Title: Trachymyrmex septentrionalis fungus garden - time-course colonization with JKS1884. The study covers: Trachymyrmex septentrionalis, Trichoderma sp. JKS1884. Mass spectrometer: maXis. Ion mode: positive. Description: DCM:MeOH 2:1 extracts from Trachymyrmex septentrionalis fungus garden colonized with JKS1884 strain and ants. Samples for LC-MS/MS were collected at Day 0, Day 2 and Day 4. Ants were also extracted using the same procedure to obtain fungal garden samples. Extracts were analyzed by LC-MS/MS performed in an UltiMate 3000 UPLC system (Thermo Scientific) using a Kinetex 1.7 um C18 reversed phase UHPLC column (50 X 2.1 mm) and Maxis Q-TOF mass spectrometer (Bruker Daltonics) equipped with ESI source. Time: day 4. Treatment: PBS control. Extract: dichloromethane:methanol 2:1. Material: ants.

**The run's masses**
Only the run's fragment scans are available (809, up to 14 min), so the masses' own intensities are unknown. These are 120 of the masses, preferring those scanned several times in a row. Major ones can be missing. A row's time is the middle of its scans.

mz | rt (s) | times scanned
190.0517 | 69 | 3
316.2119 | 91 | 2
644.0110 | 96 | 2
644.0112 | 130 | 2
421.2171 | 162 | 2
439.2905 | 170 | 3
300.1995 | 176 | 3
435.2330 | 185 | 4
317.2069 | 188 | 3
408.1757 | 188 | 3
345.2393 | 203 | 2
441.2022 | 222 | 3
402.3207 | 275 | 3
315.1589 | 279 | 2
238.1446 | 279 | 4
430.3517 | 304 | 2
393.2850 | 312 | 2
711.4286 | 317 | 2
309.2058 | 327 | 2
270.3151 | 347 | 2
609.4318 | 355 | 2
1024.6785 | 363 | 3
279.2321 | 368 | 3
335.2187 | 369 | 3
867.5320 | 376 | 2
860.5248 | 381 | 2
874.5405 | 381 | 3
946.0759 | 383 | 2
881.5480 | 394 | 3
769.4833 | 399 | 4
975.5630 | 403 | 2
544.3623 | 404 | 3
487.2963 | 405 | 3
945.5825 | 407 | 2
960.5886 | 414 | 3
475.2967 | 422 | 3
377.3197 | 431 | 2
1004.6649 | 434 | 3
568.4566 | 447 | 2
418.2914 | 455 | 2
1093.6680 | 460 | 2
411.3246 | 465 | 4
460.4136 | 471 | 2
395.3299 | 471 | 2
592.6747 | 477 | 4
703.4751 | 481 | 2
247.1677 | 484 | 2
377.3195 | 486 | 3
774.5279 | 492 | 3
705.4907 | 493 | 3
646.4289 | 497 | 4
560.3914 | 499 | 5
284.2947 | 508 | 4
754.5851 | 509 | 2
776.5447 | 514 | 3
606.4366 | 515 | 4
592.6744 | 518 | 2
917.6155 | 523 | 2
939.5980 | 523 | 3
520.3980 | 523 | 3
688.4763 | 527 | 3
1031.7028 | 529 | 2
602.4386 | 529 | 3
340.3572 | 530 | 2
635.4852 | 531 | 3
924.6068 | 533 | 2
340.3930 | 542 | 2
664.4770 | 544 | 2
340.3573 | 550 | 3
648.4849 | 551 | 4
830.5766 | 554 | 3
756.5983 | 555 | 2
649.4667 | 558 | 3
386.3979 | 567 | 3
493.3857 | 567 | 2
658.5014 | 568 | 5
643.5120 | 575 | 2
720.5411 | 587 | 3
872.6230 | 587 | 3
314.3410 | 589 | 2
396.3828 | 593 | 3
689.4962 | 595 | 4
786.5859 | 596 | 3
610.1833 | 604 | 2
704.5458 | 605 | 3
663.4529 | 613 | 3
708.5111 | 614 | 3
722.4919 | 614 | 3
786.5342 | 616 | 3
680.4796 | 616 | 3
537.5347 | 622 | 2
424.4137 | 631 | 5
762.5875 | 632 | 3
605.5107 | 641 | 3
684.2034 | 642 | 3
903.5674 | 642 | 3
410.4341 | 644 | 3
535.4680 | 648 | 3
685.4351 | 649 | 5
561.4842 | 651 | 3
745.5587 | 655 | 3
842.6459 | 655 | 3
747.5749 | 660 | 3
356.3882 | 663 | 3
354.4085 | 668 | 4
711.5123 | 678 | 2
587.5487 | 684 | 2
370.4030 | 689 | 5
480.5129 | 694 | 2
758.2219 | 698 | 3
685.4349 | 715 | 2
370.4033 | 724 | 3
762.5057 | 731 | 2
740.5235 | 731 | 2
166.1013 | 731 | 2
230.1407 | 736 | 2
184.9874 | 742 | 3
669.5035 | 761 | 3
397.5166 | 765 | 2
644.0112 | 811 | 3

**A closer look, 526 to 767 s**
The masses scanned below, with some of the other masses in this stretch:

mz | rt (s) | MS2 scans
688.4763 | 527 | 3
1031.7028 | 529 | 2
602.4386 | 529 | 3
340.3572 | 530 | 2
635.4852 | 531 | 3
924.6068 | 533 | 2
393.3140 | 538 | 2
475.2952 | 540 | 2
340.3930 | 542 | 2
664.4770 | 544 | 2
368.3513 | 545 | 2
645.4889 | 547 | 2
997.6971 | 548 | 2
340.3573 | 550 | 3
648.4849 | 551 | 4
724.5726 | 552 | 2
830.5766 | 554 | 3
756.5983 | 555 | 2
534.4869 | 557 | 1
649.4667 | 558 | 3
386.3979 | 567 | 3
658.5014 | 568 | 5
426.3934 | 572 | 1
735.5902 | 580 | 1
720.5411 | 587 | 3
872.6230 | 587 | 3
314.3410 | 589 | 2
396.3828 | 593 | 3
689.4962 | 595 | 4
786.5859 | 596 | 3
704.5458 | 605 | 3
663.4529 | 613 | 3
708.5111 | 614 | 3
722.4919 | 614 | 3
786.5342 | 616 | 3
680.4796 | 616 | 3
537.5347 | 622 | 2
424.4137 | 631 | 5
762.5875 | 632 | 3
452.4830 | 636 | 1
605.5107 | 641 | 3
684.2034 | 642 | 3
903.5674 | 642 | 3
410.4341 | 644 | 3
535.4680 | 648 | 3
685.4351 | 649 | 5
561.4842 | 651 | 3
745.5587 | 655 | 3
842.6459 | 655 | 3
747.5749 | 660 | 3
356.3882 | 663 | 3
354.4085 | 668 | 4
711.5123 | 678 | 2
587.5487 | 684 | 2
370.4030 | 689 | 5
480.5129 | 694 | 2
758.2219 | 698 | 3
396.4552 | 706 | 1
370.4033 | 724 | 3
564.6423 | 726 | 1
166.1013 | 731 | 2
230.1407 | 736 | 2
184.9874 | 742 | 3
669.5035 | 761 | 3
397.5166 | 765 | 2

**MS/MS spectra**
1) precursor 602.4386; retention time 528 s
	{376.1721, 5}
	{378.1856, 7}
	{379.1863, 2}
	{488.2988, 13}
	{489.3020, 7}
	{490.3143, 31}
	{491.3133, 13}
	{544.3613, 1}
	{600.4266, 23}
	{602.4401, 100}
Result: Ion formula probably C34H61NNaO6+. This scan alone may not settle the call.

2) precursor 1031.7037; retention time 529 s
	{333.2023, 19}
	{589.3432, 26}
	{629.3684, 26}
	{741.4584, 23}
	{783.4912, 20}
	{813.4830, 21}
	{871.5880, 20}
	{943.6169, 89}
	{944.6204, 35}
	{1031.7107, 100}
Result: Ion formula probably C61H101NaO9P+. This ion alone may not settle the call.

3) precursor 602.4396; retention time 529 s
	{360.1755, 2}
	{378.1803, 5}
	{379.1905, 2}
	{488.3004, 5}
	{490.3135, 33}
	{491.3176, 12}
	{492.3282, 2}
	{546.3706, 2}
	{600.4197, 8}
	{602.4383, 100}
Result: Ion formula probably C34H61NNaO6+. This scan alone may not settle the call. Estimated probability 0.77.
Peak assignments:
- m/z 488.3004 C26H43NNaO6+
- m/z 490.3135 C26H45NNaO6+
- m/z 602.4383 C34H61NNaO6+ (precursor)

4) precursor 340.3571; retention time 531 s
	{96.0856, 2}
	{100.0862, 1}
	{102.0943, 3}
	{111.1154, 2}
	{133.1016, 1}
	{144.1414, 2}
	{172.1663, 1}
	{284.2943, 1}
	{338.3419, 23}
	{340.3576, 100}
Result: Ion formula probably C22H46NO+.

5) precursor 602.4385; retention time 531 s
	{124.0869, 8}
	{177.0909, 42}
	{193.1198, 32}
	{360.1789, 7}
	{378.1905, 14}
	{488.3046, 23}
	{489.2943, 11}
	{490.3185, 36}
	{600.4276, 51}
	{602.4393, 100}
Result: Ion formula probably C34H61NNaO6+. This scan alone may not settle the call. Estimated probability 0.80.
Peak assignments:
- m/z 177.0909 C11H13O2+
- m/z 193.1198 C10H18NaO2+
- m/z 360.1789 C18H27NNaO5+
- m/z 378.1905 C18H29NNaO6+
- m/z 490.3185 C26H45NNaO6+
- m/z 602.4393 C34H61NNaO6+ (precursor)

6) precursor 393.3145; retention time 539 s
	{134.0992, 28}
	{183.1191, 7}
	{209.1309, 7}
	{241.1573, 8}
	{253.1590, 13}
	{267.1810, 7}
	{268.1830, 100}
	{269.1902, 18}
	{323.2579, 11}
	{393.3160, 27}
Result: Ion formula probably C28H41O+. This scan alone may not settle the call. Estimated probability 0.84.
Structure candidates, most likely first:
- Ergosterol peroxide, CC(C)C(C)C=CC(C)C1CCC2C1(C)CCC1C23C=CC2(CC(O)CCC12C)OO3 as [M+H-2H2O]+: 0.19
- Ergosta-4,6,8(14),22-tetraen-3-one, CC(C)C(C)C=CC(C)C1CCC2=C3C=CC4=CC(=O)CCC4(C)C3CCC21C as [M+H]+: 0.13
- C=C1C(=CC=C2CCCC3(C)C2CCC3C(C)C=CC=CC=O)CC(C)CC1C as [M+H]+: 0.08
- CC(C)C(C)C=CC(C)C1CCC2C3C=CC4=CC(=O)CCC4(C)C3=CCC12C as [M+H]+: 0.04
- other: 0.56
Peak assignments:
- m/z 253.1590 C18H21O+
- m/z 268.1830 C19H24O+•
- m/z 269.1902 C19H25O+
- m/z 393.3160 C28H41O+ (precursor)

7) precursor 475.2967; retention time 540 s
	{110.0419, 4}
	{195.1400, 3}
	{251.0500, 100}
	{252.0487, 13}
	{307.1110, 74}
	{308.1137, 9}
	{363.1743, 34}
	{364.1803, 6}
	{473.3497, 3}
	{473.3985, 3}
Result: C28H44O4P+; most likely C28H43O4P as [M+H]+. No structure assigned.

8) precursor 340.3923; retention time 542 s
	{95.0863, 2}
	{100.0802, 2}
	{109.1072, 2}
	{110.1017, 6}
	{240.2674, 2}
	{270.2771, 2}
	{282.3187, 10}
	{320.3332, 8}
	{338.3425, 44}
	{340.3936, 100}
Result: Ion formula probably C23H50N+. This scan alone may not settle the call.

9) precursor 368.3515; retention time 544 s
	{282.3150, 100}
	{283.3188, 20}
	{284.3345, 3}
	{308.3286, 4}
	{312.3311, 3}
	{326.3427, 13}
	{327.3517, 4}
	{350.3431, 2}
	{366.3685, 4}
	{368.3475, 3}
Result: Ion formula C23H46NO2+; adduct and structure open. This scan alone may not settle the call.

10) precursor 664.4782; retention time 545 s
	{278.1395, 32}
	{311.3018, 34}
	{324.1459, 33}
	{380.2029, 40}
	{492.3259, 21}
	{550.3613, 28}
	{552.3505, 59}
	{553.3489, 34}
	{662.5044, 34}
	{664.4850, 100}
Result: Unassigned.

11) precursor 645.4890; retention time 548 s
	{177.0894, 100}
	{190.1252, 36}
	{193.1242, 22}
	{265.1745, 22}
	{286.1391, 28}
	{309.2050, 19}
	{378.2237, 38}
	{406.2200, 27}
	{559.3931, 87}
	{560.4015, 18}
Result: Unassigned.

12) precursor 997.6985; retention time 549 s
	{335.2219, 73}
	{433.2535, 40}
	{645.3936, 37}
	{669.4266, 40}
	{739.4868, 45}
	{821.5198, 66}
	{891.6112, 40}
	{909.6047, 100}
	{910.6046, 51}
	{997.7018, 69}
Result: Ion formula probably C61H99NaO7P+. This ion alone may not settle the call. Estimated probability 0.71.
Peak assignments:
- m/z 669.4266 C38H63NaO6P+
- m/z 739.4868 C46H69NaO4P+
- m/z 997.7018 C61H99NaO7P+ (precursor)

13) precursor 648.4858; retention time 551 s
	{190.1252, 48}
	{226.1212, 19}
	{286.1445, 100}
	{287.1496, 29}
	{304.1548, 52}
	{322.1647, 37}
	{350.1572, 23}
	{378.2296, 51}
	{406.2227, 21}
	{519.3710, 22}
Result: Ranked ion formulas (unconfirmed): C38H66NO7+ 0.13.

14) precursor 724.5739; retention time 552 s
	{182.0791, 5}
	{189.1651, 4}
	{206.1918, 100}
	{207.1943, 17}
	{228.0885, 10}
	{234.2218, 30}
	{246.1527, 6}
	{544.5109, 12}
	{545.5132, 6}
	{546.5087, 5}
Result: A weak lead: HexCer 36:3;O2, C42H77NO8, [M+H]+. Estimated probability 0.61.
Peak assignments:
- m/z 189.1651 C14H21+
- m/z 206.1918 C14H24N+
- m/z 228.0885 C10H14NO5+
- m/z 234.2218 C16H28N+
- m/z 544.5109 C36H66NO2+

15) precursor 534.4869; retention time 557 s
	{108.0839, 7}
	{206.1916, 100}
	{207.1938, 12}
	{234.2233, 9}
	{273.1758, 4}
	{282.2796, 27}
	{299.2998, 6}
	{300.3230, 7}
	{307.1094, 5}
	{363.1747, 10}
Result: C34H64NO3+; most likely C34H63NO3 as [M+H]+. No structure assigned. Estimated probability 0.91.
Peak assignments:
- m/z 206.1916 C14H24N+
- m/z 234.2233 C16H28N+
- m/z 282.2796 C18H36NO+

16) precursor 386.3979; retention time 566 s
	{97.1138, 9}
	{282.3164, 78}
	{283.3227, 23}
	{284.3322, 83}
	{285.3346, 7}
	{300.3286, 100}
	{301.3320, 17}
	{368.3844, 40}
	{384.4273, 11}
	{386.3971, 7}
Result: Ion formula probably C24H52NO2+. This ion alone may not settle the call. Estimated probability 0.52.
Peak assignments:
- m/z 282.3164 C19H40N+
- m/z 284.3322 C19H42N+
- m/z 300.3286 C19H42NO+
- m/z 386.3971 C24H52NO2+ (precursor)

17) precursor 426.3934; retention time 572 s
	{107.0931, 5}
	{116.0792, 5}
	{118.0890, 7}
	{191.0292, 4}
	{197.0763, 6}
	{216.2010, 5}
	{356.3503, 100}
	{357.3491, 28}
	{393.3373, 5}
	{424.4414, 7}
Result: Ion formula probably C26H52NO3+. This scan alone may not settle the call.

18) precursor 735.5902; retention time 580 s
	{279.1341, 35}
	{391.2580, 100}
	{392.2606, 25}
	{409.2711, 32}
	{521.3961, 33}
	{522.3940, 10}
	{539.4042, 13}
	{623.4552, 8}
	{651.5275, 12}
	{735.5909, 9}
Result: Ion formula probably C43H79N2O7+. Estimated probability 0.59.
Peak assignments:
- m/z 279.1341 C14H19N2O4+
- m/z 409.2711 C22H37N2O5+
- m/z 521.3961 C30H53N2O5+
- m/z 522.3940 C31H54O6+•
- m/z 651.5275 C42H69NO4+•
- m/z 735.5909 C43H79N2O7+ (precursor)

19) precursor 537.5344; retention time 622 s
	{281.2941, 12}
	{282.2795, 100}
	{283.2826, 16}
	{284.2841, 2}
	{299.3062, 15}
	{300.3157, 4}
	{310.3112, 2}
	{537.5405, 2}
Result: [M+H]+ of C34H68N2O2; a weak lead is N-[2-(hexadecanoylamino)ethyl]hexadecanamide, CCCCCCCCCCCCCCCC(=O)NCCNC(=O)CCCCCCCCCCCCCCC or something close to it. Estimated probability 0.68.
Peak assignments:
- m/z 282.2795 C18H36NO+
- m/z 299.3062 C18H39N2O+
- m/z 537.5405 C34H69N2O2+ (precursor)

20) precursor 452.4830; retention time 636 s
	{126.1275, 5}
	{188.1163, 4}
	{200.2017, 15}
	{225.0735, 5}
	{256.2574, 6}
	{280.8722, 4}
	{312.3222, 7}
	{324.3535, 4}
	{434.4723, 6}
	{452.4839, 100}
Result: Ion formula probably C30H62NO+. This scan alone may not settle the call.

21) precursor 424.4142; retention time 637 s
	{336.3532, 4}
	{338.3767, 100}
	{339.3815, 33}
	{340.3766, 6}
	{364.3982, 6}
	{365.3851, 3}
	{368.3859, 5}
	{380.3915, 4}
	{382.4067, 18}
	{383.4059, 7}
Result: Ion formula probably C27H54NO2+. This scan alone may not settle the call.

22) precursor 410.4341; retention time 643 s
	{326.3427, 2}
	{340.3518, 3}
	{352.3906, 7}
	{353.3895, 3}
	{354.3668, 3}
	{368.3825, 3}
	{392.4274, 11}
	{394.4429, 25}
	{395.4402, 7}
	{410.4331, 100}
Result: Mass differences fit H2O to 392.4274. Ranked ion formulas (unconfirmed): C27H56NO+ 0.51. Top candidate: [M+H]+ of C27H55NO. If C27H56NO+: fragment formulas: 392.4274 C27H54N+, 326.3427 C21H44NO+.

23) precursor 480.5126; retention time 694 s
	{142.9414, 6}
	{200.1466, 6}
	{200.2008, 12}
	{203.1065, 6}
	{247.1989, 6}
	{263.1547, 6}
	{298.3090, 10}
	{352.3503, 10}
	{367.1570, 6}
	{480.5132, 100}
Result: Ion formula probably C32H66NO+.

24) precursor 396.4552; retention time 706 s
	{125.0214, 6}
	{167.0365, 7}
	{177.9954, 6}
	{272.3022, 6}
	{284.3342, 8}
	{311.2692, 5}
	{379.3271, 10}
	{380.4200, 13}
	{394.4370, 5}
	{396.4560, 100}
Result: Ion formula probably C27H58N+.

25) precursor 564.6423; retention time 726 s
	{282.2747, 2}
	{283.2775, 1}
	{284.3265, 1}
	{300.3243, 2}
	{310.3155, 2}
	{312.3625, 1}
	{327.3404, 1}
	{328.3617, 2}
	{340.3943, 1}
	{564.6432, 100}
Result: Ion formula probably C39H82N+.

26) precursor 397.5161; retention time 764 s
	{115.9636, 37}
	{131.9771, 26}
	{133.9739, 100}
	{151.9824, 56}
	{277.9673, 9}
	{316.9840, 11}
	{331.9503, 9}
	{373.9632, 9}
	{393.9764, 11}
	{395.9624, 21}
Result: Likely inorganic or metal-containing ion. Estimated probability 0.80.

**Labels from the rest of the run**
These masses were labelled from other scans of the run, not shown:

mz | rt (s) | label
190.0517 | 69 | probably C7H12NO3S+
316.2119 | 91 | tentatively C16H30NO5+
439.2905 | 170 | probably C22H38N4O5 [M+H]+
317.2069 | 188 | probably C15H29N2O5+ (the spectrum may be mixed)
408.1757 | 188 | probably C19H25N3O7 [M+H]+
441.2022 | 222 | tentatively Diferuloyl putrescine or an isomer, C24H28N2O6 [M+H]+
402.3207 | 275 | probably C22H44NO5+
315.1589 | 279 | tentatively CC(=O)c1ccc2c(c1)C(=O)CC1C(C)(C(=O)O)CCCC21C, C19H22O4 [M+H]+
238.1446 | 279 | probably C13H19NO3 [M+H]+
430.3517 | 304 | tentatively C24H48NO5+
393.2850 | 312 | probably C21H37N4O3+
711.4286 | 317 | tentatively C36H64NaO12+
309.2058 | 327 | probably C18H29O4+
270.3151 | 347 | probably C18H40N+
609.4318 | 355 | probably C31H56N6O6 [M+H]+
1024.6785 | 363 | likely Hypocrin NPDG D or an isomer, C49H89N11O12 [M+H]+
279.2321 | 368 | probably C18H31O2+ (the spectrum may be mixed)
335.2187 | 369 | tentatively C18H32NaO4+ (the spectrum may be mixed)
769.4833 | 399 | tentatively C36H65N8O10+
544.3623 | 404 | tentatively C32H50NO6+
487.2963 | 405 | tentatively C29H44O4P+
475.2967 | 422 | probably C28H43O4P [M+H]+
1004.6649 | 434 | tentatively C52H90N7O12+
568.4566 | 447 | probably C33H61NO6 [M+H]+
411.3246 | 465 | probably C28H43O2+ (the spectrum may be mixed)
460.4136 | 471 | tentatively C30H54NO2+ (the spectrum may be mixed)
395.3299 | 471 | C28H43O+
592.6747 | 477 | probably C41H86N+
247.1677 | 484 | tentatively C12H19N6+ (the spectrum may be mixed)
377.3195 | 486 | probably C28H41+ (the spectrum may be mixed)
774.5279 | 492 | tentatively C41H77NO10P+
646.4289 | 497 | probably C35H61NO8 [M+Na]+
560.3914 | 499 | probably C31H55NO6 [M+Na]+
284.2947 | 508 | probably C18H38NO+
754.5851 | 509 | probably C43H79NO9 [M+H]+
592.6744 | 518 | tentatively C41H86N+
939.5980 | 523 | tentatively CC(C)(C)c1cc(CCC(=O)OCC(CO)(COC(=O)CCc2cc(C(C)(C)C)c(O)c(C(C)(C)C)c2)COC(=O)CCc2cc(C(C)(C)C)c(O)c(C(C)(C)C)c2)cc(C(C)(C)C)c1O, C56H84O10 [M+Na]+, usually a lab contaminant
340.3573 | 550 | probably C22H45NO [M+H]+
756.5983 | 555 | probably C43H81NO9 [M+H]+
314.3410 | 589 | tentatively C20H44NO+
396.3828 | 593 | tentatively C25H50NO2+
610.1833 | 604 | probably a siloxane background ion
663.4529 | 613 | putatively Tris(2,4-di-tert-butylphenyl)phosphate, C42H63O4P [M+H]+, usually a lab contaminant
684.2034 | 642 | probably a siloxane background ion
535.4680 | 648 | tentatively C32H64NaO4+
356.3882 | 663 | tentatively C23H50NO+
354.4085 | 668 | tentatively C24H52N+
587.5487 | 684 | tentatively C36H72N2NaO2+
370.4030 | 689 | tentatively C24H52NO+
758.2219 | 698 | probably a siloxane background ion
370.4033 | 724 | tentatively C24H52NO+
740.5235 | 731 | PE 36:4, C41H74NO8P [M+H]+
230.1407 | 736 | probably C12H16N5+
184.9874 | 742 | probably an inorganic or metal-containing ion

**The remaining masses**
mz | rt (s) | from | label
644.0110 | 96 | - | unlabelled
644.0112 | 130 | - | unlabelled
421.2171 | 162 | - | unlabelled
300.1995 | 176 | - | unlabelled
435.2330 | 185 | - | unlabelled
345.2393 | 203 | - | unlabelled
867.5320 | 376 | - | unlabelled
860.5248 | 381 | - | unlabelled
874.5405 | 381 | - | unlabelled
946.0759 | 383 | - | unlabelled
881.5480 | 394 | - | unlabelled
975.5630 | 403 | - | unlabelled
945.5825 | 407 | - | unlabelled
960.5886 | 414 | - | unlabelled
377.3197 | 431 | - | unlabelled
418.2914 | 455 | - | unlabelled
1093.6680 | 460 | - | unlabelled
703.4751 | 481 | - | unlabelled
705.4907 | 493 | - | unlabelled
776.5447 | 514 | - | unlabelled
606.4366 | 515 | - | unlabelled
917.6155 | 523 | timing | probably [M+H]+ of the molecule that gives 939.5980 (C56H84O10), usually a lab contaminant
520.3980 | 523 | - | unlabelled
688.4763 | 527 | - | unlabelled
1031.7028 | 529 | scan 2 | tentatively C61H101NaO9P+
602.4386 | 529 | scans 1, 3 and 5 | tentatively C34H61NNaO6+
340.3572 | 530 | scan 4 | tentatively C22H46NO+
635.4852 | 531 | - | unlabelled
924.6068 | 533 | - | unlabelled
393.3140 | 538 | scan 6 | tentatively C28H41O+
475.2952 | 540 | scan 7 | probably C28H43O4P [M+H]+
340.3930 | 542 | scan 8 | tentatively C23H50N+
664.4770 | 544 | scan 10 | unlabelled
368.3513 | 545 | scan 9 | probably C23H46NO2+
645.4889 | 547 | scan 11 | unlabelled
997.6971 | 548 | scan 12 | tentatively C61H99NaO7P+
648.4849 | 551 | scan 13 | unlabelled
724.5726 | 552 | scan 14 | tentatively HexCer 36:3;O2, C42H77NO8 [M+H]+
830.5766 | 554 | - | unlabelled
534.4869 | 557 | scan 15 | probably C34H63NO3 [M+H]+
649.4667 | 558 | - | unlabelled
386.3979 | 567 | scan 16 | tentatively C24H52NO2+
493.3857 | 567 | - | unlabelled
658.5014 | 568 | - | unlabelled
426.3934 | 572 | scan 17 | tentatively C26H52NO3+
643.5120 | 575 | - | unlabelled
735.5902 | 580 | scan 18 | tentatively C43H79N2O7+
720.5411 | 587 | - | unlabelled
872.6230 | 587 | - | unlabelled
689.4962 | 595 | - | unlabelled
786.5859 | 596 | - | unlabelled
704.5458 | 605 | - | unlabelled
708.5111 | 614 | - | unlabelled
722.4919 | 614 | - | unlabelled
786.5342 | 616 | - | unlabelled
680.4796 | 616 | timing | probably [M+NH4]+ of the molecule that gives 663.4529 (putatively Tris(2,4-di-tert-butylphenyl)phosphate), usually a lab contaminant
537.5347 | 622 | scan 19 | tentatively N-[2-(hexadecanoylamino)ethyl]hexadecanamide or an isomer, C34H68N2O2 [M+H]+, usually a lab contaminant
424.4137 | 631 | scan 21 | tentatively C27H54NO2+
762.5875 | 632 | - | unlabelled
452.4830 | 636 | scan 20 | tentatively C30H62NO+
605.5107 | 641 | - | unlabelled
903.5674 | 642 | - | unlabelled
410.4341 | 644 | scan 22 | unlabelled
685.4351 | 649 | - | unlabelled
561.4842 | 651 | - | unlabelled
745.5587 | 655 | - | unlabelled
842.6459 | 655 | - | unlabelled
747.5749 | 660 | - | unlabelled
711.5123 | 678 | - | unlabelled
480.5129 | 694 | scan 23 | tentatively C32H66NO+
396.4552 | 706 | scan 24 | tentatively C27H58N+
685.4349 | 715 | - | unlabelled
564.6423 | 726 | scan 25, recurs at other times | tentatively C39H82N+ (perhaps background, or a peak's tail)
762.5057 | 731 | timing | probably [M+Na]+ of the molecule that gives 740.5235 (PE 36:4)
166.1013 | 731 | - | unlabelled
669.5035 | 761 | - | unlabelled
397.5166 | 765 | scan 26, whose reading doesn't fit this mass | unlabelled
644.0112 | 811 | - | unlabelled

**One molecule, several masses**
- At 523 s, 2 masses probably come from one molecule, tentatively CC(C)(C)c1cc(CCC(=O)OCC(CO)(COC(=O)CCc2cc(C(C)(C)C)c(O)c(C(C)(C)C)c2)COC(=O)CCc2cc(C(C)(C)C)c(O)c(C(C)(C)C)c2)cc(C(C)(C)C)c1O (C56H84O10), usually a lab contaminant: 939.5980 [M+Na]+ and 917.6155 [M+H]+.
- At 613 s, 2 masses probably come from one molecule, putatively Tris(2,4-di-tert-butylphenyl)phosphate (C42H63O4P), usually a lab contaminant: 663.4529 [M+H]+ and 680.4796 [M+NH4]+.
- At 731 s, 2 masses probably come from one molecule, PE 36:4 (C41H74NO8P): 740.5235 [M+H]+ and 762.5057 [M+Na]+.